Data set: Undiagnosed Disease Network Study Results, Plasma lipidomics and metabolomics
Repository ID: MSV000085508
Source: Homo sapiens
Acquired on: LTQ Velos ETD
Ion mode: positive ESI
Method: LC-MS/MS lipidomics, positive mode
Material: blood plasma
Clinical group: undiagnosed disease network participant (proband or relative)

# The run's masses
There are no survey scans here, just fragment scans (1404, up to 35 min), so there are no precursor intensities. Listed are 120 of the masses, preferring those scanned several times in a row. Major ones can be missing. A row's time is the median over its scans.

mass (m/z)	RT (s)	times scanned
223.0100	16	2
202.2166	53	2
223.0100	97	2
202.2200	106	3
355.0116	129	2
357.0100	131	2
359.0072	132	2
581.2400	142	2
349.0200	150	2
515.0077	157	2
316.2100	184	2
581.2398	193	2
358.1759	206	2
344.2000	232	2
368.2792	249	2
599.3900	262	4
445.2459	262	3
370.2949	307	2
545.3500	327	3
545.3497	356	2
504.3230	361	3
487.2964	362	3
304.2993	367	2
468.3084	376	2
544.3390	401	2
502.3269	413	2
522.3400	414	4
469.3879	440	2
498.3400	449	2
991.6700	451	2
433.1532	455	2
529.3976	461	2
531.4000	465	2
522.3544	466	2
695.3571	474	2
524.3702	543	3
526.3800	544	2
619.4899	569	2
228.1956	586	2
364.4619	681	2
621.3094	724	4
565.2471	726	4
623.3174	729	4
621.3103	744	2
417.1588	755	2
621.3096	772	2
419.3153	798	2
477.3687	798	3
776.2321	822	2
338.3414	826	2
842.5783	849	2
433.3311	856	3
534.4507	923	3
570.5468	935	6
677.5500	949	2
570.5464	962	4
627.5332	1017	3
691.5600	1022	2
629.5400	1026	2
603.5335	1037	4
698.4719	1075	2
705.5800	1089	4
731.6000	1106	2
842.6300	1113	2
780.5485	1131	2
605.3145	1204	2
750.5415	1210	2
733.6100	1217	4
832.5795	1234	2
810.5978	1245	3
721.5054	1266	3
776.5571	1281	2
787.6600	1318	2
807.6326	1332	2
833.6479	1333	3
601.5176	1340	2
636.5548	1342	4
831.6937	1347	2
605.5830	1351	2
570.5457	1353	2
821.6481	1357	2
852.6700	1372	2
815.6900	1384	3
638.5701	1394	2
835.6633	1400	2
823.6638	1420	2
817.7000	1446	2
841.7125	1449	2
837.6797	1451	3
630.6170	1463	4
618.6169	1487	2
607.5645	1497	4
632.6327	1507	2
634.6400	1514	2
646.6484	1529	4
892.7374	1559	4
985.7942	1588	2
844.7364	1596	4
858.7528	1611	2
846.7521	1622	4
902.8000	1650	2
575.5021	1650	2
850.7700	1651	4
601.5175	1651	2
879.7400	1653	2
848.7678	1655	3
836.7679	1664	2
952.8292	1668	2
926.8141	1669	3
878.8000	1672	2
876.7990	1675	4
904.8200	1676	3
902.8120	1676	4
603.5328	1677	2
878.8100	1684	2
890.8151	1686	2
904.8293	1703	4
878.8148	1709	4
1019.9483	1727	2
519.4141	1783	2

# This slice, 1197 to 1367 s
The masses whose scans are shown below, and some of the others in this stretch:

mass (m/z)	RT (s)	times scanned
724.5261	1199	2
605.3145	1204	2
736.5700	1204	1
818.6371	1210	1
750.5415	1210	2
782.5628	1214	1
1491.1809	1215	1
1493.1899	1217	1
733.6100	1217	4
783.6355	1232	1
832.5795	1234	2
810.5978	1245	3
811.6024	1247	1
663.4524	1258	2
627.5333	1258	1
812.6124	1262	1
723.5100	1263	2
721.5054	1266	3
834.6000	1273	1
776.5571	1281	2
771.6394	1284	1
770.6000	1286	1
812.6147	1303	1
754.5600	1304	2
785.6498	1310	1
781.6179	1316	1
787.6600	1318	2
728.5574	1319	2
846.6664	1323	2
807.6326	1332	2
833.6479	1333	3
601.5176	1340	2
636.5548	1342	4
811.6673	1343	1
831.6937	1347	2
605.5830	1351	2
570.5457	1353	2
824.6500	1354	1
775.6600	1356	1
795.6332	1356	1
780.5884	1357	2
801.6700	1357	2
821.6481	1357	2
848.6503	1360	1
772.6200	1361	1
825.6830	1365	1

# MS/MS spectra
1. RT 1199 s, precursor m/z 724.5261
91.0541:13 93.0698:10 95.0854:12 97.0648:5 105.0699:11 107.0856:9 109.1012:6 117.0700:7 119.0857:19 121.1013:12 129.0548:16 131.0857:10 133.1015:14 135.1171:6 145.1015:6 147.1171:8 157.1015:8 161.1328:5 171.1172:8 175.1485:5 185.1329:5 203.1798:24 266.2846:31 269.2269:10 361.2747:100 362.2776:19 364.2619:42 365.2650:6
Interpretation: Composition C41H75NO7P+; not identified further. (p = 1.00).
Peak assignments:
  m/z 91.0541 C7H7+
  m/z 93.0698 C7H9+
  m/z 95.0854 C7H11+
  m/z 97.0648 C6H9O+
  m/z 105.0699 C8H9+
  m/z 107.0856 C8H11+
  m/z 109.1012 C8H13+
  m/z 117.0700 C9H9+
  m/z 119.0857 C9H11+
  m/z 121.1013 C9H13+
  m/z 129.0548 C6H9O3+
  m/z 131.0857 C10H11+
  m/z 133.1015 C10H13+
  m/z 135.1171 C10H15+
  m/z 145.1015 C11H13+
  m/z 147.1171 C11H15+
  m/z 157.1015 C12H13+
  m/z 161.1328 C12H17+
  m/z 171.1172 C13H15+
  m/z 175.1485 C13H19+
  m/z 185.1329 C14H17+
  m/z 203.1798 C15H23+
  m/z 266.2846 C18H36N+
  m/z 269.2269 C20H29+
  m/z 361.2747 C23H37O3+
  m/z 364.2619 C18H39NO4P+

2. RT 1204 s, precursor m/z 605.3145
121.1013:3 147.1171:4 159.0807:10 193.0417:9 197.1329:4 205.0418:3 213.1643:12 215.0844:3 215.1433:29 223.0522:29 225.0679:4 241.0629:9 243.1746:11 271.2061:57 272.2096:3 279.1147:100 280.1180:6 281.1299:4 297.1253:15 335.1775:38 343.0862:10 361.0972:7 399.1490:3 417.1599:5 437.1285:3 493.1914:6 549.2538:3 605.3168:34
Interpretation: C33H50O6P2, seen as [M+H]+. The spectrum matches Bis (2,4-di-tert-butylphenyl) pentaerythritol diphosphite, C12(COP(Oc3ccc(C(C)(C)C)cc3C(C)(C)C)OC1)COP(Oc1ccc(C(C)(C)C)cc1C(C)(C)C)OC2 (MSI level 2).
Peak assignments:
  m/z 159.0807 C11H11O+
  m/z 213.1643 C16H21+
  m/z 215.1433 C15H19O+
  m/z 223.0522 C11H12O3P+
  m/z 243.1746 C17H23O+
  m/z 271.2061 C19H27O+
  m/z 279.1147 C15H20O3P+
  m/z 335.1775 C19H28O3P+
  m/z 605.3168 precursor

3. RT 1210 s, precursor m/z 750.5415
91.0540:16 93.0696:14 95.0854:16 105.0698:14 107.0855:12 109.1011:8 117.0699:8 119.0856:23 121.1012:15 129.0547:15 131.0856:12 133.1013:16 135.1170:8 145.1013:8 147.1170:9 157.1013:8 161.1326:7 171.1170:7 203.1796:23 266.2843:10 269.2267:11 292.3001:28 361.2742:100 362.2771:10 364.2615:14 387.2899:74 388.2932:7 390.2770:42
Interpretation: Composition C43H77NO7P+; not identified further. (p = 1.00). Likely class: Glycerophospholipids.
Peak assignments:
  m/z 91.0540 C7H7+
  m/z 93.0696 C7H9+
  m/z 95.0854 C7H11+
  m/z 105.0698 C8H9+
  m/z 107.0855 C8H11+
  m/z 109.1011 C8H13+
  m/z 117.0699 C9H9+
  m/z 119.0856 C9H11+
  m/z 121.1012 C9H13+
  m/z 129.0547 C6H9O3+
  m/z 131.0856 C10H11+
  m/z 133.1013 C10H13+
  m/z 135.1170 C10H15+
  m/z 145.1013 C11H13+
  m/z 147.1170 C11H15+
  m/z 157.1013 C12H13+
  m/z 161.1326 C12H17+
  m/z 171.1170 C13H15+
  m/z 203.1796 C15H23+
  m/z 266.2843 C18H36N+
  m/z 269.2267 C20H29+
  m/z 292.3001 C20H38N+
  m/z 361.2742 C23H37O3+
  m/z 364.2615 C18H39NO4P+
  m/z 387.2899 C25H39O3+
  m/z 390.2770 C20H41NO4P+

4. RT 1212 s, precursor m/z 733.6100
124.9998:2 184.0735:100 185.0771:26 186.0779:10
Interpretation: Ion formula probably C41H84N2O6P+. What was isolated is the M+2 isotope of that ion. (p = 0.53)

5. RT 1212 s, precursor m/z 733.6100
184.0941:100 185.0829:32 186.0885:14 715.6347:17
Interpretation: Ion formula probably C41H84N2O6P+. What was isolated is the M+2 isotope of that ion.

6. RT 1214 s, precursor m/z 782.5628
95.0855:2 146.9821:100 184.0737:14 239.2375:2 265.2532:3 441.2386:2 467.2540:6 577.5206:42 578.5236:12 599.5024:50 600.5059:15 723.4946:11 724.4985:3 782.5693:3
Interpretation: [M+Na]+ of PC 34:1, C42H82NO8P. (p = 0.96).
Peak assignments:
  m/z 146.9821 C2H5NaO4P+
  m/z 467.2540 C23H41NaO6P+
  m/z 577.5206 C37H69O4+
  m/z 723.4946 C39H73NaO8P+ (loss of C3H9N)
  m/z 782.5693 precursor

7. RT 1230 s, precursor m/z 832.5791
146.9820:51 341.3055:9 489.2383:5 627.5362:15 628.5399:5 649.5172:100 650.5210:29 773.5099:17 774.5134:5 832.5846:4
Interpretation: Composition C46H84NNaO8P+; not identified further. (p = 0.91).
Peak assignments:
  m/z 146.9820 C2H5NaO4P+
  m/z 341.3055 C21H41O3+
  m/z 489.2383 C25H39NaO6P+
  m/z 627.5362 C41H71O4+
  m/z 773.5099 C43H75NaO8P+ (loss of C3H9N)
  m/z 832.5846 precursor

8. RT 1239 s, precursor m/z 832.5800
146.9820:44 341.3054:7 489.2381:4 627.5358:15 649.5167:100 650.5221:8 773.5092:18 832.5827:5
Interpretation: Tentatively the lipid PC 38:4 (C46H84NO8P, [M+Na]+). (p = 0.50).
Peak assignments:
  m/z 146.9820 C2H5NaO4P+
  m/z 341.3054 C21H41O3+
  m/z 489.2381 C25H39NaO6P+
  m/z 773.5092 C43H75NaO8P+ (loss of C3H9N)
  m/z 832.5827 precursor

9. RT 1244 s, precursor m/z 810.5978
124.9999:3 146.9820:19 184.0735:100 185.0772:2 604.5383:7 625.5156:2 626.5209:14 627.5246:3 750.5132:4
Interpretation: Ion C46H85NO8P+, likely [M+H]+ of C46H84NO8P; structure open. (p = 0.99). Likely class: Glycerophospholipids.
Peak assignments:
  m/z 184.0735 C5H15NO4P+

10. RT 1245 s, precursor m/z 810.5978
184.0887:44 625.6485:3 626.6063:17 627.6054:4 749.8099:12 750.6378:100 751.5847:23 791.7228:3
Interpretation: Ion formula probably C46H85NO8P+. Much of the strong signal is not assigned to this ion.

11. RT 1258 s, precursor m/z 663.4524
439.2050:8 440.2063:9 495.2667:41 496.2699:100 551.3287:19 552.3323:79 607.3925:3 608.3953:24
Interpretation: [M+H]+ of C42H63O4P, probably Tris(2,4-di-tert-butylphenyl)phosphate, CC(C)(C)c1ccc(OP(=O)(Oc2ccc(C(C)(C)C)cc2C(C)(C)C)Oc2ccc(C(C)(C)C)cc2C(C)(C)C)c(C(C)(C)C)c1.

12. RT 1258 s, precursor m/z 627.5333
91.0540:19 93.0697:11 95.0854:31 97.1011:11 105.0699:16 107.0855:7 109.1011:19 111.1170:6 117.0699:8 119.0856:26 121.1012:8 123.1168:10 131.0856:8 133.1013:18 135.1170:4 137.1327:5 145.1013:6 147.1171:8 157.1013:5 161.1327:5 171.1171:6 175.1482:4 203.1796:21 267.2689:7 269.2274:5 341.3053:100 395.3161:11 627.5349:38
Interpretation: Ion C41H71O4+, likely [M+H-H2O]+ of C41H72O5; structure open. (p = 0.95).
Peak assignments:
  m/z 91.0540 C7H7+
  m/z 93.0697 C7H9+
  m/z 95.0854 C7H11+
  m/z 97.1011 C7H13+
  m/z 105.0699 C8H9+
  m/z 107.0855 C8H11+
  m/z 109.1011 C8H13+
  m/z 111.1170 C8H15+
  m/z 117.0699 C9H9+
  m/z 119.0856 C9H11+
  m/z 121.1012 C9H13+
  m/z 123.1168 C9H15+
  m/z 131.0856 C10H11+
  m/z 133.1013 C10H13+
  m/z 135.1170 C10H15+
  m/z 137.1327 C10H17+
  m/z 145.1013 C11H13+
  m/z 147.1171 C11H15+
  m/z 157.1013 C12H13+
  m/z 161.1327 C12H17+
  m/z 171.1171 C13H15+
  m/z 203.1796 C15H23+
  m/z 267.2689 C18H35O+
  m/z 269.2274 C20H29+
  m/z 341.3053 C21H41O3+
  m/z 395.3161 C24H43O4+
  m/z 627.5349 precursor

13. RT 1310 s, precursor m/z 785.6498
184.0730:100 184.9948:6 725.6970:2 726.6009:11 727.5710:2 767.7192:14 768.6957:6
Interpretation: Fragments are those of a sphingomyelin. Mass fits SM 40:2;O2, C45H89N2O6P, as [M+H]+. Sum composition; the individual chains are not resolved.
Peak assignments:
  m/z 184.0730 C5H15NO4P+

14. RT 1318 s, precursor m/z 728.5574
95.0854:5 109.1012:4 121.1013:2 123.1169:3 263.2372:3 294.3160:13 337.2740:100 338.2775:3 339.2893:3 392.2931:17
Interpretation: Composition C41H79NO7P+; not identified further. (p = 1.00).
Peak assignments:
  m/z 95.0854 C7H11+
  m/z 294.3160 C20H40N+
  m/z 337.2740 C21H37O3+

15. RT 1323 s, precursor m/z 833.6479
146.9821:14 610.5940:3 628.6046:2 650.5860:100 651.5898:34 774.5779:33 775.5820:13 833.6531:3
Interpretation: Ion C47H91N2NaO6P+, likely [M+Na]+ of C47H91N2O6P; structure open. (p = 1.00).
Peak assignments:
  m/z 146.9821 C2H5NaO4P+
  m/z 774.5779 C44H82NNaO6P+ (loss of C3H9N)
  m/z 833.6531 precursor

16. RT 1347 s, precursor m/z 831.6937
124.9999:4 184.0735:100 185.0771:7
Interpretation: Ion C47H96N2O7P+, likely [M+H]+ of C47H95N2O7P; structure open. (p = 0.85).
Peak assignments:
  m/z 184.0735 C5H15NO4P+

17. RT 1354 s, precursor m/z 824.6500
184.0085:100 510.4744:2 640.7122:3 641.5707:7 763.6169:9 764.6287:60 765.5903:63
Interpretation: Ion formula probably C48H91NO7P+. A better scan would help confirm this.

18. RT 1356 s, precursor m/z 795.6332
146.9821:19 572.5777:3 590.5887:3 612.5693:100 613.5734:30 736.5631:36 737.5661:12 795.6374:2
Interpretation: Ion C44H89N2NaO6P+, likely [M+Na]+ of C44H89N2O6P; structure open. (p = 0.78).
Peak assignments:
  m/z 146.9821 C2H5NaO4P+
  m/z 736.5631 C41H80NNaO6P+ (loss of C3H9N)
  m/z 795.6374 precursor

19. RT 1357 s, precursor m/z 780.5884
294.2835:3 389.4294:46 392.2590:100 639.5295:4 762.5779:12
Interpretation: Ion formula probably C45H83NO7P+. (p = 0.66).
Peak assignments:
  m/z 392.2590 C26H34NO2+
  m/z 762.5779 C45H81NO6P+ (loss of H2O)

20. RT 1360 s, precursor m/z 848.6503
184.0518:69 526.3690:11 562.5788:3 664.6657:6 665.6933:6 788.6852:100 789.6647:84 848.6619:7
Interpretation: Ion formula probably C50H91NO7P+. A better scan would help confirm this.

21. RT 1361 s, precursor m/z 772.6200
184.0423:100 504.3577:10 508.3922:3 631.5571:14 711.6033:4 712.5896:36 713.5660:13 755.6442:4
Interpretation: Ion formula probably C44H87NO7P+. A better scan would help confirm this.

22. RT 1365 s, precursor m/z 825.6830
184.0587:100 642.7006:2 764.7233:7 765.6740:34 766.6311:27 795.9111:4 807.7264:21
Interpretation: Composition C48H94N2O6P+; not identified further. A better scan would help confirm this.

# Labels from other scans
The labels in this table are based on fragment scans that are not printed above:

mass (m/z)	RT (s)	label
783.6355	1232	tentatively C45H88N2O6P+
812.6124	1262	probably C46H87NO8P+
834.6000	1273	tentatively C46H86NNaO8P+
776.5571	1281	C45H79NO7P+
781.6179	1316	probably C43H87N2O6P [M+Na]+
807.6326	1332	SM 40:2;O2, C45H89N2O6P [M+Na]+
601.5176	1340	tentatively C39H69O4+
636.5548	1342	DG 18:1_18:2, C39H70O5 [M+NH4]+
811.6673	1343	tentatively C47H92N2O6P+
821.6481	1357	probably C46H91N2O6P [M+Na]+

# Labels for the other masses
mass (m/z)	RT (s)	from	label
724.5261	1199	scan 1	C41H75NO7P+
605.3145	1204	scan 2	putatively Bis (2,4-di-tert-butylphenyl) pentaerythritol diphosphite, C33H50O6P2 [M+H]+, usually a lab contaminant
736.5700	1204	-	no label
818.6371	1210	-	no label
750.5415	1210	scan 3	C43H77NO7P+
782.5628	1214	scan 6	PC 34:1, C42H82NO8P [M+Na]+
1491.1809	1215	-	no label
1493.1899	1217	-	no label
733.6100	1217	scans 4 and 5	perhaps an isotope peak of C41H84N2O6P+
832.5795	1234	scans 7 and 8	tentatively PC 38:4, C46H84NO8P [M+Na]+
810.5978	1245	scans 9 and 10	probably C46H84NO8P [M+H]+
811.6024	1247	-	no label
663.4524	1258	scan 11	likely Tris(2,4-di-tert-butylphenyl)phosphate, C42H63O4P [M+H]+, usually a lab contaminant
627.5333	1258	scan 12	probably C41H72O5 [M+H-H2O]+
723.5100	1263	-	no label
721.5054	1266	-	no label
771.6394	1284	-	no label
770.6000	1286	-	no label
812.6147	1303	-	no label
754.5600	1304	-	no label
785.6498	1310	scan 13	SM 40:2;O2, C45H89N2O6P [M+H]+
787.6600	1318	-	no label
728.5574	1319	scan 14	C41H79NO7P+
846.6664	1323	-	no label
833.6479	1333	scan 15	probably C47H91N2O6P [M+Na]+
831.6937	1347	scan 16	probably C47H95N2O7P [M+H]+
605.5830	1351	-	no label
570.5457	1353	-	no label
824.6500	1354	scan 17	tentatively C48H91NO7P+
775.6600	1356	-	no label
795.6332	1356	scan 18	probably C44H89N2O6P [M+Na]+
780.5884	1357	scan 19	tentatively C45H83NO7P+
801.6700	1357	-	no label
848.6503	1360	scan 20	tentatively C50H91NO7P+
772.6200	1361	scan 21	tentatively C44H87NO7P+
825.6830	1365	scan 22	probably C48H94N2O6P+